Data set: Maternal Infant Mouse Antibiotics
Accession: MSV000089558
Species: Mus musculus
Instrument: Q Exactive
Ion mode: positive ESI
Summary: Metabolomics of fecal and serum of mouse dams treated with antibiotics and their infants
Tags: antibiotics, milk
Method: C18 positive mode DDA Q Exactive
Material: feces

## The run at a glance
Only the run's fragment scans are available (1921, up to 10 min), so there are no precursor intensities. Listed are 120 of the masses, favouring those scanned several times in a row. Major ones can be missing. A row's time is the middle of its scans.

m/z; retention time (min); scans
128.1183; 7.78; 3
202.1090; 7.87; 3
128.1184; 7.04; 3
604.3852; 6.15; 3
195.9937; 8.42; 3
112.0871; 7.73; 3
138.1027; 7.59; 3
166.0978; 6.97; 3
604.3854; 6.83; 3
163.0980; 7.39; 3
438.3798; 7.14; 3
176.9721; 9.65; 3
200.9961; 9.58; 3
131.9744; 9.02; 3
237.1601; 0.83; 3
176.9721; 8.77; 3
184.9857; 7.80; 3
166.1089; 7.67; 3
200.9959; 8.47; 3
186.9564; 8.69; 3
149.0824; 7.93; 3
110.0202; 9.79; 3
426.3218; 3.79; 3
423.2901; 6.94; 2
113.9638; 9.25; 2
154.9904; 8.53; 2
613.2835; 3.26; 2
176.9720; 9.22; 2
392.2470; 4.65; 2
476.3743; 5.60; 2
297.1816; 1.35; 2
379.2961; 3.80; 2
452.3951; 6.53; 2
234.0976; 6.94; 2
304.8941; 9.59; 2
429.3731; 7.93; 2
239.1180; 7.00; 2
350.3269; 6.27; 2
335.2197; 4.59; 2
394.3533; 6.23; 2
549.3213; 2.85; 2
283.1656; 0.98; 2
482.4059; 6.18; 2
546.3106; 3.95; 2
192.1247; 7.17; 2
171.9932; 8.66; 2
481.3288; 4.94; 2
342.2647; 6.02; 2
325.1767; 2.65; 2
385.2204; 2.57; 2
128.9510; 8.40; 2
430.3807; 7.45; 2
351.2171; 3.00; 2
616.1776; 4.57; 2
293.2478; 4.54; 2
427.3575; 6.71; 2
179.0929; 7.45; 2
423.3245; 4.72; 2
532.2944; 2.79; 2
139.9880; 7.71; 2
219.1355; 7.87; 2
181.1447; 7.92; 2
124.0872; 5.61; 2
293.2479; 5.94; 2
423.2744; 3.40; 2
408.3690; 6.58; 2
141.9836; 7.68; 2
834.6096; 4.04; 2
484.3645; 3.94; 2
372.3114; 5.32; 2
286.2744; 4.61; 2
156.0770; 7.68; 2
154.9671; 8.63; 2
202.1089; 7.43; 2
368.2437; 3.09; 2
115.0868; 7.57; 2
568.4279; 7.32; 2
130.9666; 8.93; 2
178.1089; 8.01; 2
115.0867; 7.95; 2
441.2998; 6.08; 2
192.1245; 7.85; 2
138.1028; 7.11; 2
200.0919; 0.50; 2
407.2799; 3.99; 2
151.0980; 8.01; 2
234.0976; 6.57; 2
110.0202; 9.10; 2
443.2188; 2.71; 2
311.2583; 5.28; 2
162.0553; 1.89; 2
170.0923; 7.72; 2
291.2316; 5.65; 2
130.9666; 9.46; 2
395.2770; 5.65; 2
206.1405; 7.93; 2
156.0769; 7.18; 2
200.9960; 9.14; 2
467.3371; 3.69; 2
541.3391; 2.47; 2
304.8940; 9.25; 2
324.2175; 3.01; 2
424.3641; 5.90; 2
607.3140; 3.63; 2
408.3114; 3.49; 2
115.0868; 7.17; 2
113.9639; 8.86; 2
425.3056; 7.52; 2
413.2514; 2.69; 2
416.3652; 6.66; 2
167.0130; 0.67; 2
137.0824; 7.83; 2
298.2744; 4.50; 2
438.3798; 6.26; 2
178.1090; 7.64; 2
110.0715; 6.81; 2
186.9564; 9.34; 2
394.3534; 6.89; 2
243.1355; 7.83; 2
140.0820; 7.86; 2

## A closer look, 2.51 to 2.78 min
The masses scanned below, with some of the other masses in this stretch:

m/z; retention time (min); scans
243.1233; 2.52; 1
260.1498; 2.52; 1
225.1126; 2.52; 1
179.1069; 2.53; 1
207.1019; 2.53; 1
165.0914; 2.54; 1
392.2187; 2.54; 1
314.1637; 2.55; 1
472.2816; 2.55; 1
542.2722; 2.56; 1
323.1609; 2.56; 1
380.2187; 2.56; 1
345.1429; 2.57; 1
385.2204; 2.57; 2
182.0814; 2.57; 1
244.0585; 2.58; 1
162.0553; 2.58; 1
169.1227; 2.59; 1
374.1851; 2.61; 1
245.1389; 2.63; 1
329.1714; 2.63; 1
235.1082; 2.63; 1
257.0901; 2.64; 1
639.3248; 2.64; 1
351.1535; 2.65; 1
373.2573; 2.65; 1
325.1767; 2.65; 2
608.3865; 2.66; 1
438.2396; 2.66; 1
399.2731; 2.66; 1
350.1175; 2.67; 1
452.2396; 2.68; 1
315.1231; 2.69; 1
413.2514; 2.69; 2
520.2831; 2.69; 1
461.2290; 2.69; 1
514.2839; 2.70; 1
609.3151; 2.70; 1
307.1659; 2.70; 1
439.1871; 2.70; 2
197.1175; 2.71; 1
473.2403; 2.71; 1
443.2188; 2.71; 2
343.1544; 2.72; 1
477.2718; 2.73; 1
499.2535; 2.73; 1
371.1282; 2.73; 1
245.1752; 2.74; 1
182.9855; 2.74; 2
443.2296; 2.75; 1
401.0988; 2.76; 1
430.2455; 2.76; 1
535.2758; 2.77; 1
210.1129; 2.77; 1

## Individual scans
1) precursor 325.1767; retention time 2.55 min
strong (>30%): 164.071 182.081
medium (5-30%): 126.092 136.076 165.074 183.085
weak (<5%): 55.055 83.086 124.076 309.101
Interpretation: Ion formula probably C16H25N2O5+. The call may need more than this one scan.
Peak assignments:
- 126.092 = C7H12NO+
- 136.076 = C8H10NO+
- 164.071 = C9H10NO2+
- 182.081 = C9H12NO3+

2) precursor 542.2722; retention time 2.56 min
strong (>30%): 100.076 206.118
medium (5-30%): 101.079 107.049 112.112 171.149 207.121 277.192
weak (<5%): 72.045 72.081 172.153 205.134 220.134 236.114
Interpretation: Composition C25H40N3O10+; not identified further. This scan alone may not settle the call.
Peak assignments:
- 100.076 = C5H10NO+
- 107.049 = C7H7O+
- 112.112 = C7H14N+
- 171.149 = C9H19N2O+
- 206.118 = C12H16NO2+
- 277.192 = C16H25N2O2+

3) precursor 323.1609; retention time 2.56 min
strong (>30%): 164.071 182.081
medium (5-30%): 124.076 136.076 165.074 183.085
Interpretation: Ion formula probably C16H23N2O5+.
Peak assignments:
- 124.076 = C7H10NO+
- 136.076 = C8H10NO+
- 164.071 = C9H10NO2+
- 182.081 = C9H12NO3+

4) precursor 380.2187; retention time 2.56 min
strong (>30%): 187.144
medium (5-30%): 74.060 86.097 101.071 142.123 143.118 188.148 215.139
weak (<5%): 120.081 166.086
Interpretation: Likely formula C19H29N3O5 ([M+H]+, ion C19H30N3O5+). Class: Polypeptides.
Peak assignments:
- 74.060 = C3H8NO+
- 86.097 = C5H12N+
- 101.071 = C4H9N2O+
- 142.123 = C8H16NO+
- 143.118 = C7H15N2O+
- 187.144 = C9H19N2O2+
- 215.139 = C10H19N2O3+
Structure candidates for C19H29N3O5 [M+H]+, most likely first:
- 0.44 Thr-Ile-Phe, CCC(C)C(NC(=O)C(N)C(C)O)C(=O)NC(Cc1ccccc1)C(=O)O
- 0.07 Thr-Leu-Phe, CC(C)CC(NC(=O)C(N)C(C)O)C(=O)NC(Cc1ccccc1)C(=O)O
- 0.49 other

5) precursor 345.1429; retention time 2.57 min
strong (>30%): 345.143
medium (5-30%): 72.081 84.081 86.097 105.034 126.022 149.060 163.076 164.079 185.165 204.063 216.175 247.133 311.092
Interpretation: Ion formula probably C16H22N2NaO5+. Another ion of the same compound would help confirm this.
Peak assignments:
- 72.081 = C4H10N+
- 84.081 = C5H10N+
- 86.097 = C5H12N+
- 105.034 = C7H5O+
- 149.060 = C9H9O2+
- 163.076 = C10H11O2+
- 204.063 = C9H11NNaO3+
- 247.133 = C15H19O3+ (CH3N2NaO2 lost)
- 345.143 = C16H22N2NaO5+ precursor

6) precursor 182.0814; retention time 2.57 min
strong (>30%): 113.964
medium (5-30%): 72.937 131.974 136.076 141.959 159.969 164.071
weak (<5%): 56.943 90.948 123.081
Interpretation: Composition C9H12NO3+; not identified further. Some main peaks are unassigned, so the spectrum may be mixed.

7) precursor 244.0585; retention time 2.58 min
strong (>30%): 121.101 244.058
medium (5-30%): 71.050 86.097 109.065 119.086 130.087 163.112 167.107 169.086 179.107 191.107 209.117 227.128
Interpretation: Composition C11H11NNaO4+; not identified further. Another ion of the same compound would help confirm this. Some main peaks are unassigned, so the spectrum may be mixed.

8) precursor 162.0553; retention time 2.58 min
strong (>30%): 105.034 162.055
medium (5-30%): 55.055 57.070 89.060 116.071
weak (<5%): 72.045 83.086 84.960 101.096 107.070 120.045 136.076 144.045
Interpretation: Ion formula probably C9H8NO2+.

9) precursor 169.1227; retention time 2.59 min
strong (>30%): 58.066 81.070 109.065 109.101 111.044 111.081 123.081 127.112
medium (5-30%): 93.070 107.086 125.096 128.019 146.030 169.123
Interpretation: Likely formula C10H16O2 ([M+H]+, ion C10H17O2+).
Peak assignments:
- 81.070 = C6H9+ (C4H8O2 lost)
- 93.070 = C7H9+ (C3H8O2 lost)
- 107.086 = C8H11+ (C2H6O2 lost)
- 109.065 = C7H9O+ (C3H8O lost)
- 109.101 = C8H13+ (C2H4O2 lost)
- 111.044 = C6H7O2+ (C4H10 lost)
- 111.081 = C7H11O+ (C3H6O lost)
- 123.081 = C8H11O+ (C2H6O lost)
- 125.096 = C8H13O+ (C2H4O lost)
- 127.112 = C8H15O+ (C2H2O lost)
- 169.123 = C10H17O2+ precursor

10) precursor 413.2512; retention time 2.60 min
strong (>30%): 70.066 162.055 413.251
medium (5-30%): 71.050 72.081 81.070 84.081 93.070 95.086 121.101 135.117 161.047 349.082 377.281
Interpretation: By mass alone: 135.117 C10H15+, 121.101 C9H13+, 95.086 C7H11+, 93.070 C7H9+, 84.081 C5H10N+, 81.070 C6H9+, 72.081 C4H10N+, 71.050 C4H7O+, 70.066 C4H8N+.

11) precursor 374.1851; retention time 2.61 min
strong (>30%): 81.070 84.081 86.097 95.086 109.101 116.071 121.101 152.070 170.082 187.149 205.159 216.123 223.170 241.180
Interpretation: By mass alone: 170.082 C8H12NO3+, 152.070 C8H10NO2+, 121.101 C9H13+, 116.071 C5H10NO2+, 109.101 C8H13+, 95.086 C7H11+, 86.097 C5H12N+, 84.081 C5H10N+, 81.070 C6H9+.

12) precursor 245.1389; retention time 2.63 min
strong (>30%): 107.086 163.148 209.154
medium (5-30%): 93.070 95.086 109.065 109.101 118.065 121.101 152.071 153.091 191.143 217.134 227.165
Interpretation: Ion formula probably C12H21O5+.

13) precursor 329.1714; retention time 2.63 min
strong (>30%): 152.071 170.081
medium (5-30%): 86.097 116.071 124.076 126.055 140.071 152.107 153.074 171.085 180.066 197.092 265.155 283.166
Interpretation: Composition C15H25N2O6+; not identified further. Class: Carboxylic acids and derivatives.
Peak assignments:
- 86.097 = C5H12N+
- 116.071 = C5H10NO2+
- 124.076 = C7H10NO+
- 126.055 = C6H8NO2+
- 140.071 = C7H10NO2+
- 152.071 = C8H10NO2+
- 152.107 = C9H14NO+
- 170.081 = C8H12NO3+
- 180.066 = C9H10NO3+
- 197.092 = C9H13N2O3+
- 265.155 = C14H21N2O3+ (CH2O2 + H2O lost)
- 283.166 = C14H23N2O4+ (CH2O2 lost)

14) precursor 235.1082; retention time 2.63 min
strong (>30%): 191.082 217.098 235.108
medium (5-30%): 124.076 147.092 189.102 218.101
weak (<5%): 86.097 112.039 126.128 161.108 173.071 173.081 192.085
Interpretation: Tentatively 4-(2-hydroxyethyl)-6,7-dimethyl-1H-quinoxaline-2,3-dione, Cc1cc2[nH]c(=O)c(=O)n(CCO)c2cc1C (C12H14N2O3, [M+H]+).
Peak assignments:
- 112.039 = C5H6NO2+
- 124.076 = C7H10NO+
- 147.092 = C9H11N2+ (C3H4O3 lost)
- 161.108 = C10H13N2+ (C2H2O3 lost)
- 173.071 = C10H9N2O+ (C2H6O2 lost)
- 189.102 = C11H13N2O+ (CH2O2 lost)
- 191.082 = C10H11N2O2+ (C2H4O lost)
- 217.098 = C12H13N2O2+ (H2O lost)
- 235.108 = C12H15N2O3+ precursor
Structure candidates for C12H14N2O3 [M+H]+, most likely first:
- 0.52 4-(2-hydroxyethyl)-6,7-dimethyl-1H-quinoxaline-2,3-dione, Cc1cc2[nH]c(=O)c(=O)n(CCO)c2cc1C
- 0.48 other

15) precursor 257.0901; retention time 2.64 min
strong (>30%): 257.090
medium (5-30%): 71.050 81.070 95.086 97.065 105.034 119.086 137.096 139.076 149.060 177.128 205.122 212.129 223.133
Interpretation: Comes out with scan 14, and together they fit one molecule, C12H14N2O3, as [M+H]+ there and [M+Na]+ here. The ion is then C12H14N2NaO3+.
Peak assignments:
- 71.050 = C4H7O+
- 81.070 = C6H9+
- 95.086 = C7H11+
- 97.065 = C6H9O+
- 105.034 = C7H5O+
- 119.086 = C9H11+
- 137.096 = C9H13O+
- 139.076 = C8H11O2+
- 149.060 = C9H9O2+
- 257.090 = C12H14N2NaO3+ precursor

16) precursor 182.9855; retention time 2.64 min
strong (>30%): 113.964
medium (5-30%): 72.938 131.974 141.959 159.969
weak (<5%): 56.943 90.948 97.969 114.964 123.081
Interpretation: Reads as inorganic or metal-containing ion.

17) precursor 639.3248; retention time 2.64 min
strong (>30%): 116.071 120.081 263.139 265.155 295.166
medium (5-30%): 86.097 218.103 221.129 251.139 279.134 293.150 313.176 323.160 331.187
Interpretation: Likely formula C30H46N4O11 ([M+H]+, ion C30H47N4O11+). Class: Carboxylic acids and derivatives.
Peak assignments:
- 86.097 = C5H12N+
- 116.071 = C5H10NO2+
- 120.081 = C8H10N+
- 218.103 = C9H16NO5+
- 221.129 = C12H17N2O2+
- 251.139 = C13H19N2O3+
- 263.139 = C14H19N2O3+
- 265.155 = C14H21N2O3+
- 279.134 = C14H19N2O4+
- 293.150 = C15H21N2O4+
- 295.166 = C15H23N2O4+
- 313.176 = C15H25N2O5+
- 323.160 = C16H23N2O5+
- 331.187 = C15H27N2O6+
Structure candidates for C30H46N4O11 [M+H]+, most likely first:
- 0.07 CC(C)CC(NC(=O)C(NCC(=O)C(O)C(O)C(O)CO)C(C)O)C(=O)NC(Cc1ccccc1)C(=O)N1CCCC1C(=O)O (in silico)
- 0.07 CCC(C)C(NC(=O)C(NCC(=O)C(O)C(O)C(O)CO)C(C)O)C(=O)NC(Cc1ccccc1)C(=O)N1CCCC1C(=O)O (in silico)
- 0.86 other

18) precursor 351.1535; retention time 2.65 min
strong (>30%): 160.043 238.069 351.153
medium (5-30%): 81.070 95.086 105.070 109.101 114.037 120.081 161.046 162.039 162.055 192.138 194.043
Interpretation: Likely formula C15H24N2O6 ([M+Na]+, ion C15H24N2NaO6+). Another ion of the same compound would help confirm this.
Peak assignments:
- 81.070 = C6H9+
- 95.086 = C7H11+
- 105.070 = C8H9+
- 109.101 = C8H13+
- 120.081 = C8H10N+
- 162.055 = C9H8NO2+
- 192.138 = C12H18NO+
- 194.043 = C7H9NNaO4+
- 238.069 = C9H13NNaO5+
- 351.153 = C15H24N2NaO6+ precursor

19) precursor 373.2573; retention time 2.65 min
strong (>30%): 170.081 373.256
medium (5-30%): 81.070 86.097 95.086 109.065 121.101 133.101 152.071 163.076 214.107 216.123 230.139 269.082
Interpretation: By mass alone: 170.081 C8H12NO3+, 152.071 C8H10NO2+, 133.101 C10H13+, 121.101 C9H13+, 109.065 C7H9O+, 95.086 C7H11+, 86.097 C5H12N+, 81.070 C6H9+.

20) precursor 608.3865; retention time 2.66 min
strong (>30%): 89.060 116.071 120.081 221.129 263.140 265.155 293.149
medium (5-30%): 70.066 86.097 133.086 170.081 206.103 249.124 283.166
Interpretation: Ion formula probably C26H58NO14+. Class: Organooxygen compounds. This scan alone may not settle the call.
Peak assignments:
- 89.060 = C4H9O2+
- 133.086 = C6H13O3+
- 170.081 = C8H12NO3+
- 206.103 = C8H16NO5+

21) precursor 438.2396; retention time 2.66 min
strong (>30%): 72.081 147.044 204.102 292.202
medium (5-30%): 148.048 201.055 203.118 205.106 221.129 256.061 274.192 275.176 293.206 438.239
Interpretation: C25H31N3O4, [M+H]+: Dicoumaroyl Spermidine or an isomer (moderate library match). N(CCCCNC(=O)C=Cc1ccc(O)cc1)CCCNC(=O)C=Cc1ccc(O)cc1.
Peak assignments:
- 72.081 = C4H10N+
- 147.044 = C9H7O2+
- 203.118 = C12H15N2O+
- 204.102 = C12H14NO2+
- 221.129 = C12H17N2O2+
- 274.192 = C16H24N3O+
- 275.176 = C16H23N2O2+
- 292.202 = C16H26N3O2+
- 438.239 = C25H32N3O4+ precursor

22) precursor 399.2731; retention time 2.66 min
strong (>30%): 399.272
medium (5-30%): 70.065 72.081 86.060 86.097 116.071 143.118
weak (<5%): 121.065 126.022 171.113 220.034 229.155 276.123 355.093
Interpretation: By mass alone: 171.113 C8H15N2O2+, 143.118 C7H15N2O+, 121.065 C8H9O+, 116.071 C5H10NO2+, 86.097 C5H12N+, 86.060 C4H8NO+, 72.081 C4H10N+, 70.065 C4H8N+.

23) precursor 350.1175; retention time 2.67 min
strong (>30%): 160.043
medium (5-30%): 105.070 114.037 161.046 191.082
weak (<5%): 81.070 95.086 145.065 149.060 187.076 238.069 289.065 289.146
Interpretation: Likely formula C16H19N3O4S ([M+H]+, ion C16H20N3O4S+).
Peak assignments:
- 105.070 = C8H9+
- 114.037 = C5H8NS+
- 160.043 = C6H10NO2S+
- 191.082 = C10H11N2O2+

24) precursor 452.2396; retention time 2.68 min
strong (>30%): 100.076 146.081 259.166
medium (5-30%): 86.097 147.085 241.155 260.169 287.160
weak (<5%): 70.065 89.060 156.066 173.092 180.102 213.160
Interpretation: Likely formula C22H33N3O7 ([M+H]+, ion C22H34N3O7+). Class: Carboxylic acids and derivatives.
Peak assignments:
- 86.097 = C5H12N+
- 100.076 = C5H10NO+
- 146.081 = C6H12NO3+
- 241.155 = C12H21N2O3+
- 259.166 = C12H23N2O4+
- 287.160 = C13H23N2O5+

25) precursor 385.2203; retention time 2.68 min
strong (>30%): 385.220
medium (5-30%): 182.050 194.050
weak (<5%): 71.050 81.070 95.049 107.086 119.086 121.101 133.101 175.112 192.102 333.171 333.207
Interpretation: By mass alone: 133.101 C10H13+, 121.101 C9H13+, 119.086 C9H11+, 107.086 C8H11+, 95.049 C6H7O+, 81.070 C6H9+, 71.050 C4H7O+.

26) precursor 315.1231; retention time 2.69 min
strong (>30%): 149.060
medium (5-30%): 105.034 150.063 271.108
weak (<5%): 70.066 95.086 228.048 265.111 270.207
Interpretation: [M+H]+ of C18H18O5, probably Diethylene glycol dibenzoate, O=C(OCCOCCOC(=O)c1ccccc1)c1ccccc1.
Peak assignments:
- 105.034 = C7H5O+ benzoyl
- 149.060 = C9H9O2+
Structure candidates for C18H18O5 [M+H]+, most likely first:
- 0.82 Diethylene glycol dibenzoate, O=C(OCCOCCOC(=O)c1ccccc1)c1ccccc1
- 0.18 other

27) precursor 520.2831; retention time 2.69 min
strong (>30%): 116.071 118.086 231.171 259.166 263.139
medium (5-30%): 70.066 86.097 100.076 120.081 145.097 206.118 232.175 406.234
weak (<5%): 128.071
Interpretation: By mass alone: 145.097 C6H13N2O2+, 120.081 C8H10N+, 118.086 C5H12NO2+, 116.071 C5H10NO2+, 100.076 C5H10NO+, 86.097 C5H12N+, 70.066 C4H8N+.

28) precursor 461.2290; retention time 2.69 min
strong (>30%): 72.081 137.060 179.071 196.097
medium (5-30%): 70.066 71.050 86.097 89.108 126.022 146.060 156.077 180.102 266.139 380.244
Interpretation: Ion formula probably C24H33N2O7+. This scan alone may not settle the call.
Peak assignments:
- 70.066 = C4H8N+
- 71.050 = C4H7O+
- 72.081 = C4H10N+
- 86.097 = C5H12N+
- 89.108 = C4H13N2+
- 137.060 = C8H9O2+
- 146.060 = C9H8NO+
- 179.071 = C10H11O3+
- 180.102 = C10H14NO2+
- 196.097 = C10H14NO3+
- 266.139 = C14H20NO4+

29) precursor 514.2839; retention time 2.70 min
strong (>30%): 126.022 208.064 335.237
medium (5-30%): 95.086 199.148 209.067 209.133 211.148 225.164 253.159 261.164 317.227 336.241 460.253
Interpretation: Composition C26H44NO7S+; not identified further. Class: Steroids and steroid derivatives.
Peak assignments:
- 95.086 = C7H11+
- 126.022 = C2H8NO3S+
- 199.148 = C15H19+
- 208.064 = C7H14NO4S+
- 209.133 = C16H17+
- 211.148 = C16H19+
- 225.164 = C17H21+
- 253.159 = C18H21O+
- 261.164 = C20H21+
- 317.227 = C24H29+
- 335.237 = C24H31O+
- 460.253 = C26H38NO4S+ (3 H2O lost)

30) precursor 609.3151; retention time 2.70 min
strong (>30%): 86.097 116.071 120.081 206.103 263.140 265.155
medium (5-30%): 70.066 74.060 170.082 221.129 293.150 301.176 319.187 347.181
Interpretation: Likely formula C29H44N4O10 ([M+H]+, ion C29H45N4O10+). Class: Carboxylic acids and derivatives.
Peak assignments:
- 70.066 = C4H8N+
- 74.060 = C3H8NO+
- 86.097 = C5H12N+
- 116.071 = C5H10NO2+
- 120.081 = C8H10N+
- 170.082 = C8H12NO3+
- 206.103 = C8H16NO5+
- 221.129 = C12H17N2O2+
- 263.140 = C14H19N2O3+
- 265.155 = C14H21N2O3+
- 293.150 = C15H21N2O4+
- 301.176 = C14H25N2O5+
- 319.187 = C14H27N2O6+
- 347.181 = C15H27N2O7+

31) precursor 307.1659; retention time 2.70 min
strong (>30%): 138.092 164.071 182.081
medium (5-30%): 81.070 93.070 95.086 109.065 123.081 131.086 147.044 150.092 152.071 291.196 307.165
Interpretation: Ion formula probably C16H23N2O4+.
Peak assignments:
- 81.070 = C6H9+
- 93.070 = C7H9+
- 95.086 = C7H11+
- 109.065 = C7H9O+
- 123.081 = C8H11O+
- 131.086 = C10H11+
- 138.092 = C8H12NO+
- 147.044 = C9H7O2+
- 150.092 = C9H12NO+
- 152.071 = C8H10NO2+
- 164.071 = C9H10NO2+
- 182.081 = C9H12NO3+
- 307.165 = C16H23N2O4+ precursor

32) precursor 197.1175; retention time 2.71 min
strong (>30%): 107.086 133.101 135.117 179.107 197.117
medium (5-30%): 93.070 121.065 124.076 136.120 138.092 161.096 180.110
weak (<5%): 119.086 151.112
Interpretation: [M+H]+ of Loliolide (C11H16O3); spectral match. CC12CC(O)CC(C)(C)C1=CC(=O)O2.
Peak assignments:
- 93.070 = C7H9+
- 107.086 = C8H11+ (C3H6O3 lost)
- 119.086 = C9H11+ (C2H6O3 lost)
- 121.065 = C8H9O+ (C3H8O2 lost)
- 133.101 = C10H13+ (CH2O2 + H2O lost)
- 135.117 = C10H15+ (CH2O3 lost)
- 151.112 = C10H15O+ (CH2O2 lost)
- 161.096 = C11H13O+ (2 H2O lost)
- 179.107 = C11H15O2+ (H2O lost)
- 197.117 = C11H17O3+ precursor

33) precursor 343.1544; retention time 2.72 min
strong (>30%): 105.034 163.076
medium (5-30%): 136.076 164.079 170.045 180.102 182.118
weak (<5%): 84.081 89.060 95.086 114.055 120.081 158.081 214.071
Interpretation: Composition C20H23O5+; not identified further. Class: Benzene and substituted derivatives.
Peak assignments:
- 95.086 = C7H11+
- 105.034 = C7H5O+
- 163.076 = C10H11O2+

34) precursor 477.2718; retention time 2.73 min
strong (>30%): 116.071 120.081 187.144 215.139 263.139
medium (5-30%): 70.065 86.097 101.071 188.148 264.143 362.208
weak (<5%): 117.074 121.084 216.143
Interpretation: Likely formula C24H36N4O6 ([M+H]+, ion C24H37N4O6+). Class: Polypeptides.
Peak assignments:
- 70.065 = C4H8N+
- 86.097 = C5H12N+
- 101.071 = C4H9N2O+
- 116.071 = C5H10NO2+
- 120.081 = C8H10N+
- 187.144 = C9H19N2O2+
- 215.139 = C10H19N2O3+
- 263.139 = C14H19N2O3+
- 362.208 = C19H28N3O4+
Structure candidates for C24H36N4O6 [M+H]+, most likely first:
- 0.19 CCC(C)C(NC(=O)C(N)C(C)O)C(=O)NC(Cc1ccccc1)C(=O)N1CCCC1C(=O)O (in silico)
- 0.03 CC(C)CC(NC(=O)C(N)C(C)O)C(=O)NC(Cc1ccccc1)C(=O)N1CCCC1C(=O)O (in silico)
- 0.78 other

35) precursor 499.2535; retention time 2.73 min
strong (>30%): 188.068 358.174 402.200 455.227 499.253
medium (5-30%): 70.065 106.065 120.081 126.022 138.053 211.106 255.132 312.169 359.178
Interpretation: Appears at about the same time as scan 34, and together they fit one molecule, C24H36N4O6, as [M+H]+ there and [M+Na]+ here. The ion is then C24H36N4NaO6+.
Peak assignments:
- 70.065 = C4H8N+
- 106.065 = C7H8N+
- 120.081 = C8H10N+
- 138.053 = C5H9NNaO2+
- 188.068 = C9H11NNaO2+
- 211.106 = C8H16N2NaO3+
- 255.132 = C10H20N2NaO4+
- 312.169 = C16H23N3NaO2+
- 358.174 = C17H25N3NaO4+
- 402.200 = C19H29N3NaO5+ (C5H7NO lost)
- 455.227 = C22H32N4NaO5+ (C2H4O lost)
- 499.253 = C24H36N4NaO6+ precursor
Structure candidates for C24H36N4O6 [M+Na]+, most likely first:
- 0.09 CCC(C)C(NC(=O)C(N)C(C)O)C(=O)NC(Cc1ccccc1)C(=O)N1CCCC1C(=O)O (in silico)
- 0.05 CC(C)CC(NC(=O)C(N)C(C)O)C(=O)NC(Cc1ccccc1)C(=O)N1CCCC1C(=O)O (in silico)
- 0.86 other

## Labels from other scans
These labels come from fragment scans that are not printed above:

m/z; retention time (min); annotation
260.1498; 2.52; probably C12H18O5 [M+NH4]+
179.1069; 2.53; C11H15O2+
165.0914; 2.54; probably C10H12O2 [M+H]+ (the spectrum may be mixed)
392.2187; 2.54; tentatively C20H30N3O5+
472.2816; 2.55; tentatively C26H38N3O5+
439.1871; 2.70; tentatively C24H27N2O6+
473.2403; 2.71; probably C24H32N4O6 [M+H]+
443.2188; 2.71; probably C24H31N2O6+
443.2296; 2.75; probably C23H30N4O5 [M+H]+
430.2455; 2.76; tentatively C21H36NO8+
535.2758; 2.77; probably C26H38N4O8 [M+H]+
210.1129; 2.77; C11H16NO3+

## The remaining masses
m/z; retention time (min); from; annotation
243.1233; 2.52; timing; probably [M+H]+ of the molecule that gives 260.1498 (C12H18O5)
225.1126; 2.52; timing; probably [M+H-H2O]+ of the molecule that gives 260.1498 (C12H18O5)
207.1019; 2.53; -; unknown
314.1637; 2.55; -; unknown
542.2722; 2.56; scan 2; probably C25H40N3O10+
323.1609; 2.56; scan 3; tentatively C16H23N2O5+
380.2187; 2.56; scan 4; probably C19H29N3O5 [M+H]+
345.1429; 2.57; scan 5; tentatively C16H22N2NaO5+
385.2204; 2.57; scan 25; unknown
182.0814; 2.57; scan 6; probably C9H12NO3+ (the spectrum may be mixed)
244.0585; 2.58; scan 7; probably C11H11NNaO4+ (the spectrum may be mixed)
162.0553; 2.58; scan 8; tentatively C9H8NO2+
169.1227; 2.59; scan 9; probably C10H16O2 [M+H]+
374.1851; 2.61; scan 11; unknown
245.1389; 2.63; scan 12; tentatively C12H21O5+
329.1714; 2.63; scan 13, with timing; probably [M+H]+ of the molecule that gives 351.1535 (C15H24N2O6)
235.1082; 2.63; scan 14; tentatively 4-(2-hydroxyethyl)-6,7-dimethyl-1H-quinoxaline-2,3-dione, C12H14N2O3 [M+H]+
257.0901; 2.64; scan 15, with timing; probably [M+Na]+ of the molecule that gives 235.1082 (C12H14N2O3)
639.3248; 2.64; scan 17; probably C30H46N4O11 [M+H]+
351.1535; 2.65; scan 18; probably C15H24N2O6 [M+Na]+
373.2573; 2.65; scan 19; unknown
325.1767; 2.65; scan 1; tentatively C16H25N2O5+
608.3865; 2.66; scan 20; tentatively C26H58NO14+
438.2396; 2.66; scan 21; tentatively Dicoumaroyl Spermidine or an isomer, C25H31N3O4 [M+H]+
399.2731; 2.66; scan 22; unknown
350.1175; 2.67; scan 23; probably C16H19N3O4S [M+H]+
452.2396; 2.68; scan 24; probably C22H33N3O7 [M+H]+
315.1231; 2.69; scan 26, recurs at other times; likely Diethylene glycol dibenzoate, C18H18O5 [M+H]+, usually a lab contaminant (perhaps background, or a peak's tail)
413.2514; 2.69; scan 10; unknown
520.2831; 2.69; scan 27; unknown
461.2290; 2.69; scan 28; tentatively C24H33N2O7+
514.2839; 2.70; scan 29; C26H44NO7S+
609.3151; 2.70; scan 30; probably C29H44N4O10 [M+H]+
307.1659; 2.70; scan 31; tentatively C16H23N2O4+
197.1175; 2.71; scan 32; putatively Loliolide, C11H16O3 [M+H]+
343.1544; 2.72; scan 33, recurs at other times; C20H23O5+ (perhaps background, or a peak's tail)
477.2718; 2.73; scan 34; probably C24H36N4O6 [M+H]+
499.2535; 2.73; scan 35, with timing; probably [M+Na]+ of the molecule that gives 477.2718 (C24H36N4O6)
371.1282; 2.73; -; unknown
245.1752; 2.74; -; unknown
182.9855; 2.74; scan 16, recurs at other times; probably an inorganic or metal-containing ion (perhaps background, or a peak's tail)
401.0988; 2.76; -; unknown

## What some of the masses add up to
- At 2.52 min, 3 masses probably come from one molecule, C12H18O5: 260.1498 [M+NH4]+, 243.1233 [M+H]+ and 225.1126 [M+H-H2O]+.
- At 2.63 min, 2 masses probably come from one molecule, tentatively 4-(2-hydroxyethyl)-6,7-dimethyl-1H-quinoxaline-2,3-dione (C12H14N2O3): 235.1082 [M+H]+ and 257.0901 [M+Na]+.
- At 2.65 min, 2 masses probably come from one molecule, C15H24N2O6: 351.1535 [M+Na]+ and 329.1714 [M+H]+.
- At 2.73 min, 2 masses probably come from one molecule, C24H36N4O6: 477.2718 [M+H]+ and 499.2535 [M+Na]+.